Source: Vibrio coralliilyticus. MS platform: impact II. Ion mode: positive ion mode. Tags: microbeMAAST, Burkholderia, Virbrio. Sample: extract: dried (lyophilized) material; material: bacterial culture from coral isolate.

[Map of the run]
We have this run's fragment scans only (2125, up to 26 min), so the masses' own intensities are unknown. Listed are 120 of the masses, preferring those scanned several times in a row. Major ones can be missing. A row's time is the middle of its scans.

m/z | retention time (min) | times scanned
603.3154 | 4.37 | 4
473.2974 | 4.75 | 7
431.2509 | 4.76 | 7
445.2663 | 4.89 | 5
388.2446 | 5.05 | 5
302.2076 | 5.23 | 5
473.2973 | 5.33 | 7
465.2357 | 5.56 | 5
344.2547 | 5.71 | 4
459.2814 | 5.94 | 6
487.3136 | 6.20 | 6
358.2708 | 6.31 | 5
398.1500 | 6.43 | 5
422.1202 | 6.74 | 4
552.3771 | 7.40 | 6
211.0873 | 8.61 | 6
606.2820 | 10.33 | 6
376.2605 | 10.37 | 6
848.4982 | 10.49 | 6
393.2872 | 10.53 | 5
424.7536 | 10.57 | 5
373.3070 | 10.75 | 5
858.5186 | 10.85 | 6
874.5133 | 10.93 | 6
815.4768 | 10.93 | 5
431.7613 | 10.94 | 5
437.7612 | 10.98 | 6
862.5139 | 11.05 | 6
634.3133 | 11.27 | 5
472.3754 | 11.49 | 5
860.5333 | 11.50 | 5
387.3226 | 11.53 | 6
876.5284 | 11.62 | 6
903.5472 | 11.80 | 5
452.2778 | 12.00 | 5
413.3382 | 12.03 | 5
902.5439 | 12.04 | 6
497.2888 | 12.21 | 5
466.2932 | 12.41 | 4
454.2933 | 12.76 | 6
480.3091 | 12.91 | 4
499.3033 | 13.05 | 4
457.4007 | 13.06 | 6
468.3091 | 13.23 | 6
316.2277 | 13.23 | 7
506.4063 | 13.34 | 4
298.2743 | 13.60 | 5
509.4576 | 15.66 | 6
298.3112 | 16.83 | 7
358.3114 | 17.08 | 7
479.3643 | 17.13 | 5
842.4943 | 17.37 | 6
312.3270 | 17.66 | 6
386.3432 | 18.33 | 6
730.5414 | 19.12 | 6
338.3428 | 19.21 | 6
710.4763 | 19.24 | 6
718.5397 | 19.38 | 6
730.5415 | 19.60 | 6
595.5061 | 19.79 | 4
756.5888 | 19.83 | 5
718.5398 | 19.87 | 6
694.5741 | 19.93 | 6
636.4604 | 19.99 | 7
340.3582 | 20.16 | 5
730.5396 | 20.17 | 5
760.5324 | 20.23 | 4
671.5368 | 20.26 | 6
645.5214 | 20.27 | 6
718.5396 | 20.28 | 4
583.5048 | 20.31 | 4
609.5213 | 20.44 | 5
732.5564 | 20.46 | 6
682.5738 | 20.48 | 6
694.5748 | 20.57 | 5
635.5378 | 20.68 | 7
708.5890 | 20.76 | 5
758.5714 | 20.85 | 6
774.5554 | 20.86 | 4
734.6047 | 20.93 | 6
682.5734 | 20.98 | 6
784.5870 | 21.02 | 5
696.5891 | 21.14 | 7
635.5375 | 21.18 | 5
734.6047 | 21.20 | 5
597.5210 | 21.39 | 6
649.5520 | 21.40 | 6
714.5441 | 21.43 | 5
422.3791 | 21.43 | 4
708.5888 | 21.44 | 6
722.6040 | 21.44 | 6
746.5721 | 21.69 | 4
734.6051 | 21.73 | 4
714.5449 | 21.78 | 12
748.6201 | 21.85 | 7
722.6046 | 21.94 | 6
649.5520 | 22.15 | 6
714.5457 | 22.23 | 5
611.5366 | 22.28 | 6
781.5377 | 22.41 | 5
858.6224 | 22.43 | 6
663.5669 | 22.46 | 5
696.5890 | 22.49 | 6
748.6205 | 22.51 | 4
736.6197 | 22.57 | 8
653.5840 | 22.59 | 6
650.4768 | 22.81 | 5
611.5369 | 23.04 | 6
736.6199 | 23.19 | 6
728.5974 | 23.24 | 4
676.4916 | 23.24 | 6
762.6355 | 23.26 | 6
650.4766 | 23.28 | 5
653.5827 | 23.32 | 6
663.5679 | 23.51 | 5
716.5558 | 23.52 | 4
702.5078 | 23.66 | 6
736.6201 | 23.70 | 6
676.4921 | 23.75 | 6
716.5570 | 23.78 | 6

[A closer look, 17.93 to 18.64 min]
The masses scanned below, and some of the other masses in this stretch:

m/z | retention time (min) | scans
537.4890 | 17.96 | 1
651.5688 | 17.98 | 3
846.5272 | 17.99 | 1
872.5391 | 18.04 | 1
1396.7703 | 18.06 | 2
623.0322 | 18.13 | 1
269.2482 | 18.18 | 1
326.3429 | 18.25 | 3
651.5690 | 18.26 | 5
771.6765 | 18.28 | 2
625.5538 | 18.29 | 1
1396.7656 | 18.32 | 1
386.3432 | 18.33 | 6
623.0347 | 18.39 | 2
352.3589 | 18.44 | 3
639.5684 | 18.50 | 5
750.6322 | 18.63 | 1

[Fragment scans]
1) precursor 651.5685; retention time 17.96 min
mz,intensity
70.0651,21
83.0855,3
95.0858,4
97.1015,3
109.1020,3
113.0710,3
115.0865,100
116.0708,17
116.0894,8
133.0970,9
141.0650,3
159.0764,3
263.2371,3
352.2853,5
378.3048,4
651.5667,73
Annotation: Tentatively CCCCCCCCC=CCCCCCCCCCCCC(=O)OC(CCCCC)CCCCCC(=O)NC(CCCN)C(=O)O or a related isomer (C39H74N2O5, [M+H]+). Likely class: Carboxylic acids and derivatives.
Annotated peaks:
- 651.5667 precursor
- 352.2853 C21H38NO3+
- 133.0970 C5H13N2O2+
- 116.0708 C5H10NO2+
- 115.0865 C5H11N2O+
- 70.0651 C4H8N+

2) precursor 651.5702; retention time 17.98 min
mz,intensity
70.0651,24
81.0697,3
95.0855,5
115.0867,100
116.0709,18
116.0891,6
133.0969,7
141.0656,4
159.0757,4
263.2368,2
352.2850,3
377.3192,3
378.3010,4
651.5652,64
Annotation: Tentatively CCCCCCCCC=CCCCCCCCCCCCC(=O)OC(CCCCC)CCCCCC(=O)NC(CCCN)C(=O)O or a related isomer (C39H74N2O5, [M+H]+). Likely class: Carboxylic acids and derivatives.
Annotated peaks:
- 651.5652 precursor
- 378.3010 C23H40NO3+
- 133.0969 C5H13N2O2+
- 116.0709 C5H10NO2+
- 115.0867 C5H11N2O+
- 95.0855 C7H11+
- 70.0651 C4H8N+

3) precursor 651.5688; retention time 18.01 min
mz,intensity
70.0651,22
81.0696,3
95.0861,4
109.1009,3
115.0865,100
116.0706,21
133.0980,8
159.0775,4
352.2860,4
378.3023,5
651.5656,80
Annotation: Tentatively CCCCCCCCC=CCCCCCCCCCCCC(=O)OC(CCCCC)CCCCCC(=O)NC(CCCN)C(=O)O or a related isomer (C39H74N2O5, [M+H]+). Likely class: Carboxylic acids and derivatives.
Annotated peaks:
- 651.5656 precursor
- 133.0980 C5H13N2O2+
- 116.0706 C5H10NO2+
- 115.0865 C5H11N2O+
- 95.0861 C7H11+
- 70.0651 C4H8N+

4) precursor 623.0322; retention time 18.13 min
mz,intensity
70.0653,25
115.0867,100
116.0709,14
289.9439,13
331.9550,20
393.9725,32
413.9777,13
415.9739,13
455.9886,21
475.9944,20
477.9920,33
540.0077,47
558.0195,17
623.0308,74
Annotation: Fragments with one fitting formula: 116.0709 C5H10NO2+, 115.0867 C5H11N2O+, 70.0653 C4H8N+.

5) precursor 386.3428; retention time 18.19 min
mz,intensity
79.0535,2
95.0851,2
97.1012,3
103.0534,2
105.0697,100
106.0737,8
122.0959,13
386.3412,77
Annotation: A weak lead: FA 18:1 amide of phenethylamine, C26H43NO, [M+H]+.
Annotated peaks:
- 386.3412 precursor
- 122.0959 C8H12N+
- 105.0697 C8H9+

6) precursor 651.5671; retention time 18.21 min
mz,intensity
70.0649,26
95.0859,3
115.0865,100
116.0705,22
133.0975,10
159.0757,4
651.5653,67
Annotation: Tentatively CCCCCCCCC=CCCCCCCCCCCCC(=O)OC(CCCCC)CCCCCC(=O)NC(CCCN)C(=O)O or a related isomer (C39H74N2O5, [M+H]+). Likely class: Carboxylic acids and derivatives.
Annotated peaks:
- 651.5653 precursor
- 133.0975 C5H13N2O2+
- 116.0705 C5H10NO2+
- 115.0865 C5H11N2O+
- 70.0649 C4H8N+

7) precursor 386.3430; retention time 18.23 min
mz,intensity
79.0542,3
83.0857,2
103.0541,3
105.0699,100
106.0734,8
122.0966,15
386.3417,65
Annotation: Ion formula C26H44NO+; adduct and structure open.
Annotated peaks:
- 386.3417 precursor
- 122.0966 C8H12N+
- 105.0699 C8H9+

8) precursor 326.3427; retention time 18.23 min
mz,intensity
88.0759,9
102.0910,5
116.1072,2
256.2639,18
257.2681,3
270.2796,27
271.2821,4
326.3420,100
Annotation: Ion C21H44NO+, likely [M+H]+ of C21H43NO; structure open. Likely class: Fatty Acyls.
Structure candidates for C21H43NO [M+H]+, most likely first:
- N-(3-methylbutyl)hexadecanamide, CCCCCCCCCCCCCCCC(=O)NCCC(C)C: 0.23
- amylamine-C16:0, CCCCCCCCCCCCCCCC(=O)NCCCCC: 0.09
- CCCCCCCCCCCCCCCC(=O)NCC(C)CC (in silico): 0.04
- none of these: 0.64
Annotated peaks:
- 326.3420 precursor
- 270.2796 C17H36NO+
- 256.2639 C16H34NO+
- 116.1072 C6H14NO+
- 102.0910 C5H12NO+
- 88.0759 C4H10NO+

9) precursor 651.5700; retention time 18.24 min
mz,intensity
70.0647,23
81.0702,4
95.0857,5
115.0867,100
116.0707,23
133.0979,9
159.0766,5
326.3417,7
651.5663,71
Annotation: Tentatively CCCCCCCCC=CCCCCCCCCCCCC(=O)OC(CCCCC)CCCCCC(=O)NC(CCCN)C(=O)O or a related isomer (C39H74N2O5, [M+H]+). Likely class: Carboxylic acids and derivatives.
Annotated peaks:
- 651.5663 precursor
- 326.3417 C21H44NO+
- 159.0766 C6H11N2O3+
- 133.0979 C5H13N2O2+
- 116.0707 C5H10NO2+
- 115.0867 C5H11N2O+
- 95.0857 C7H11+
- 70.0647 C4H8N+

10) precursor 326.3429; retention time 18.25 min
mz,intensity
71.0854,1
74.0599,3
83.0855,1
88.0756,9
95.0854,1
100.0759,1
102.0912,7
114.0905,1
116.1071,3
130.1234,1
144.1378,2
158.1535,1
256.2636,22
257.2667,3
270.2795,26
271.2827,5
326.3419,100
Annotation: Ion C21H44NO+, likely [M+H]+ of C21H43NO; structure open. Likely class: Fatty Acyls.
Structure candidates for C21H43NO [M+H]+, most likely first:
- N-(3-methylbutyl)hexadecanamide, CCCCCCCCCCCCCCCC(=O)NCCC(C)C: 0.23
- amylamine-C16:0, CCCCCCCCCCCCCCCC(=O)NCCCCC: 0.09
- CCCCCCCCCCCCCCCC(=O)NCC(C)CC (in silico): 0.04
- none of these: 0.64
Annotated peaks:
- 326.3419 precursor
- 270.2795 C17H36NO+
- 256.2636 C16H34NO+
- 158.1535 C9H20NO+
- 144.1378 C8H18NO+
- 130.1234 C7H16NO+
- 116.1071 C6H14NO+
- 102.0912 C5H12NO+
- 100.0759 C5H10NO+
- 88.0756 C4H10NO+
- 74.0599 C3H8NO+
- 71.0854 C5H11+

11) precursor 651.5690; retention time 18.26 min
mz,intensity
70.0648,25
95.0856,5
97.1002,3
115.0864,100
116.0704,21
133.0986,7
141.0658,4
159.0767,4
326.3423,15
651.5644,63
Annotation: Tentatively CCCCCCCCC=CCCCCCCCCCCCC(=O)OC(CCCCC)CCCCCC(=O)NC(CCCN)C(=O)O or a related isomer (C39H74N2O5, [M+H]+). Likely class: Carboxylic acids and derivatives.
Annotated peaks:
- 651.5644 precursor
- 326.3423 C21H44NO+
- 116.0704 C5H10NO2+
- 115.0864 C5H11N2O+
- 95.0856 C7H11+
- 70.0648 C4H8N+

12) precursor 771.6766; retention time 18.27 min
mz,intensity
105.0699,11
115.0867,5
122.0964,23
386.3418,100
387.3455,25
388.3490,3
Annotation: Comes out with scan 5, and the two masses fit one molecule, C26H43NO, as [M+H]+ there and [2M+H]+ here. That would make the ion C52H87N2O2+.
Annotated peaks:
- 386.3418 C26H44NO+
- 122.0964 C8H12N+
- 115.0867 C5H11N2O+
- 105.0699 C8H9+

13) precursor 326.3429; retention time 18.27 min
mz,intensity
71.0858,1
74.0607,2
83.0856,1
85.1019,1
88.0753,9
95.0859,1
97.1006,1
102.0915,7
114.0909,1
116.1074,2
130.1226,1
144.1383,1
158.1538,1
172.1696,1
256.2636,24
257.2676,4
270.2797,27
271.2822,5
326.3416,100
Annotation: Ion C21H44NO+, likely [M+H]+ of C21H43NO; structure open. Likely class: Fatty Acyls.
Structure candidates for C21H43NO [M+H]+, most likely first:
- N-(3-methylbutyl)hexadecanamide, CCCCCCCCCCCCCCCC(=O)NCCC(C)C: 0.23
- amylamine-C16:0, CCCCCCCCCCCCCCCC(=O)NCCCCC: 0.09
- CCCCCCCCCCCCCCCC(=O)NCC(C)CC (in silico): 0.04
- none of these: 0.64
Annotated peaks:
- 326.3416 precursor
- 270.2797 C17H36NO+
- 256.2636 C16H34NO+
- 158.1538 C9H20NO+
- 130.1226 C7H16NO+
- 116.1074 C6H14NO+
- 102.0915 C5H12NO+
- 88.0753 C4H10NO+
- 83.0856 C6H11+
- 74.0607 C3H8NO+
- 71.0858 C5H11+

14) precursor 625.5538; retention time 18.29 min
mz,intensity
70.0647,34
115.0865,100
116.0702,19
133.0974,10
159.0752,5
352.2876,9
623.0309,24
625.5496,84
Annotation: Ion C37H73N2O5+, likely [M+H]+ of C37H72N2O5; structure open. Likely class: Carboxylic acids and derivatives.
Structure candidates for C37H72N2O5 [M+H]+, most likely first:
- CCCCCCCCCCCCCCCC(=O)OC(CCCCCCCCCCCCC)CC(=O)NC(CCCN)C(=O)O: 0.20
- CCCCCCCCCCCCCCCC(=O)OC(CCCCCCCC)CCCCCCC(=O)NC(CCCN)C(=O)O: 0.05
- none of these: 0.75
Annotated peaks:
- 625.5496 precursor
- 133.0974 C5H13N2O2+
- 116.0702 C5H10NO2+
- 115.0865 C5H11N2O+
- 70.0647 C4H8N+

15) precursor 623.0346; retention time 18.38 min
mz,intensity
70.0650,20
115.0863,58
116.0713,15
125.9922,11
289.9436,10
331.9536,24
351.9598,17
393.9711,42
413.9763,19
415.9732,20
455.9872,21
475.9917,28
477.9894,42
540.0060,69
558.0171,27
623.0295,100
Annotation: Fragments with one fitting formula: 115.0863 C5H11N2O+, 70.0650 C4H8N+.

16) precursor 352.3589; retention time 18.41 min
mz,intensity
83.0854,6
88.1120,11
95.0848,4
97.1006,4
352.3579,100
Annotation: Tentatively amylamine-C18:1, CCCCCCCCC=CCCCCCCCC(=O)NCCCCC or a related isomer (C23H45NO, [M+H]+).
Structure candidates, most likely first:
- amylamine-C18:1, CCCCCCCCC=CCCCCCCCC(=O)NCCCCC as [M+H]+: 0.06
- diethyl-methyl-octadec-9-enoylazanium, CCCCCCCCC=CCCCCCCCC(=O)[N+](C)(CC)CC as [M]+: 0.04
- none of these: 0.90
Annotated peaks:
- 352.3579 precursor
- 97.1006 C7H13+
- 95.0848 C7H11+
- 88.1120 C5H14N+
- 83.0854 C6H11+

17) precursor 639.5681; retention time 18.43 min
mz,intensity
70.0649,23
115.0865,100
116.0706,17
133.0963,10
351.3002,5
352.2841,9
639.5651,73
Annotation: Ion C38H75N2O5+, likely [M+H]+ of C38H74N2O5; structure open. Likely class: Carboxylic acids and derivatives.
Structure candidates for C38H74N2O5 [M+H]+, most likely first:
- CCCCCCCCCCCCCCCCC(=O)OC(CCCCCCCCCCCCC)CC(=O)NC(CCCN)C(=O)O (in silico): 0.08
- CCCCCCCCCCCCCCCCC(=O)OC(CCCCCCCC)CCCCCCC(=O)NC(CCCN)C(=O)O: 0.03
- CC(C)CCCCCCCCCCCCCC(=O)OC(CCCCCCCCCCC(C)C)CC(=O)NC(CCCN)C(=O)O (in silico): 0.03
- none of these: 0.86
Annotated peaks:
- 639.5651 precursor
- 352.2841 C21H38NO3+
- 351.3002 C21H39N2O2+
- 133.0963 C5H13N2O2+
- 116.0706 C5H10NO2+
- 115.0865 C5H11N2O+
- 70.0649 C4H8N+

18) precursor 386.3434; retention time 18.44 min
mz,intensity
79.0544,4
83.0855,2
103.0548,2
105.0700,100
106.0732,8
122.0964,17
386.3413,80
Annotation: A weak lead: FA 18:1 amide of phenethylamine, C26H43NO, [M+H]+.
Annotated peaks:
- 386.3413 precursor
- 122.0964 C8H12N+
- 105.0700 C8H9+
- 79.0544 C6H7+

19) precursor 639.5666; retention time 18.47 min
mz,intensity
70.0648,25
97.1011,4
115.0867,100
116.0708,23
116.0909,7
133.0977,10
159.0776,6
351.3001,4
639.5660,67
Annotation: Ion C38H75N2O5+, likely [M+H]+ of C38H74N2O5; structure open. Likely class: Carboxylic acids and derivatives.
Structure candidates for C38H74N2O5 [M+H]+, most likely first:
- CCCCCCCCCCCCCCCCC(=O)OC(CCCCCCCCCCCCC)CC(=O)NC(CCCN)C(=O)O (in silico): 0.08
- CCCCCCCCCCCCCCCCC(=O)OC(CCCCCCCC)CCCCCCC(=O)NC(CCCN)C(=O)O: 0.03
- CC(C)CCCCCCCCCCCCCC(=O)OC(CCCCCCCCCCC(C)C)CC(=O)NC(CCCN)C(=O)O (in silico): 0.03
- none of these: 0.86
Annotated peaks:
- 639.5660 precursor
- 351.3001 C21H39N2O2+
- 133.0977 C5H13N2O2+
- 116.0708 C5H10NO2+
- 115.0867 C5H11N2O+
- 70.0648 C4H8N+

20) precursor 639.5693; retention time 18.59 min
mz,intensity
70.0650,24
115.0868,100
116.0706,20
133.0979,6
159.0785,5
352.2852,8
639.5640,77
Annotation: Ion C38H75N2O5+, likely [M+H]+ of C38H74N2O5; structure open. Likely class: Carboxylic acids and derivatives.
Structure candidates for C38H74N2O5 [M+H]+, most likely first:
- CCCCCCCCCCCCCCCCC(=O)OC(CCCCCCCCCCCCC)CC(=O)NC(CCCN)C(=O)O (in silico): 0.08
- CCCCCCCCCCCCCCCCC(=O)OC(CCCCCCCC)CCCCCCC(=O)NC(CCCN)C(=O)O: 0.03
- CC(C)CCCCCCCCCCCCCC(=O)OC(CCCCCCCCCCC(C)C)CC(=O)NC(CCCN)C(=O)O (in silico): 0.03
- none of these: 0.86
Annotated peaks:
- 639.5640 precursor
- 352.2852 C21H38NO3+
- 133.0979 C5H13N2O2+
- 116.0706 C5H10NO2+
- 115.0868 C5H11N2O+
- 70.0650 C4H8N+

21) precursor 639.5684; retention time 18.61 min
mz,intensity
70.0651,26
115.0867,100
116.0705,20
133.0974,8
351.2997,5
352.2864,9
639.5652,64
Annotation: Ion C38H75N2O5+, likely [M+H]+ of C38H74N2O5; structure open. Likely class: Carboxylic acids and derivatives.
Structure candidates for C38H74N2O5 [M+H]+, most likely first:
- CCCCCCCCCCCCCCCCC(=O)OC(CCCCCCCCCCCCC)CC(=O)NC(CCCN)C(=O)O (in silico): 0.08
- CCCCCCCCCCCCCCCCC(=O)OC(CCCCCCCC)CCCCCCC(=O)NC(CCCN)C(=O)O: 0.03
- CC(C)CCCCCCCCCCCCCC(=O)OC(CCCCCCCCCCC(C)C)CC(=O)NC(CCCN)C(=O)O (in silico): 0.03
- none of these: 0.86
Annotated peaks:
- 639.5652 precursor
- 351.2997 C21H39N2O2+
- 133.0974 C5H13N2O2+
- 116.0705 C5H10NO2+
- 115.0867 C5H11N2O+
- 70.0651 C4H8N+

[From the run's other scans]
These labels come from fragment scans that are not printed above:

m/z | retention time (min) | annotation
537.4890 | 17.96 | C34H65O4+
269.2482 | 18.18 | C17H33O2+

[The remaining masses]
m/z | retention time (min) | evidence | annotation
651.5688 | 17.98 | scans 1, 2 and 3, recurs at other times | tentatively CCCCCCCCC=CCCCCCCCCCCCC(=O)OC(CCCCC)CCCCCC(=O)NC(CCCN)C(=O)O or an isomer, C39H74N2O5 [M+H]+ (perhaps background, or a peak's tail)
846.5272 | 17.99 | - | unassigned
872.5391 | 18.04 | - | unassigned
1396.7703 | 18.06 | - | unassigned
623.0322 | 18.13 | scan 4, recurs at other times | unassigned (perhaps background, or a peak's tail)
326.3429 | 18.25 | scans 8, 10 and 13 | probably C21H43NO [M+H]+
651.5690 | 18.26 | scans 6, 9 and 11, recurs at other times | tentatively CCCCCCCCC=CCCCCCCCCCCCC(=O)OC(CCCCC)CCCCCC(=O)NC(CCCN)C(=O)O or an isomer, C39H74N2O5 [M+H]+ (perhaps background, or a peak's tail)
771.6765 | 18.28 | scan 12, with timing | probably [2M+H]+ of the molecule that gives 386.3432 (tentatively FA 18:1 amide of phenethylamine)
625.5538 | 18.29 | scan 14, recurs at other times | probably C37H72N2O5 [M+H]+ (perhaps background, or a peak's tail)
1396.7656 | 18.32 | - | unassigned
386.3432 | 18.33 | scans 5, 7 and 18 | tentatively FA 18:1 amide of phenethylamine, C26H43NO [M+H]+
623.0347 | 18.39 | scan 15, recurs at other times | unassigned (perhaps background, or a peak's tail)
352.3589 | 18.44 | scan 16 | tentatively amylamine-C18:1 or an isomer, C23H45NO [M+H]+, usually a lab contaminant
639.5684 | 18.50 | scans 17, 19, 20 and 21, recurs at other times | probably C38H74N2O5 [M+H]+ (perhaps background, or a peak's tail)
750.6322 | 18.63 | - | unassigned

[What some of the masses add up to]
- At 18.33 min, 2 masses probably come from one molecule, tentatively FA 18:1 amide of phenethylamine (C26H43NO): 386.3432 [M+H]+ and 771.6765 [2M+H]+.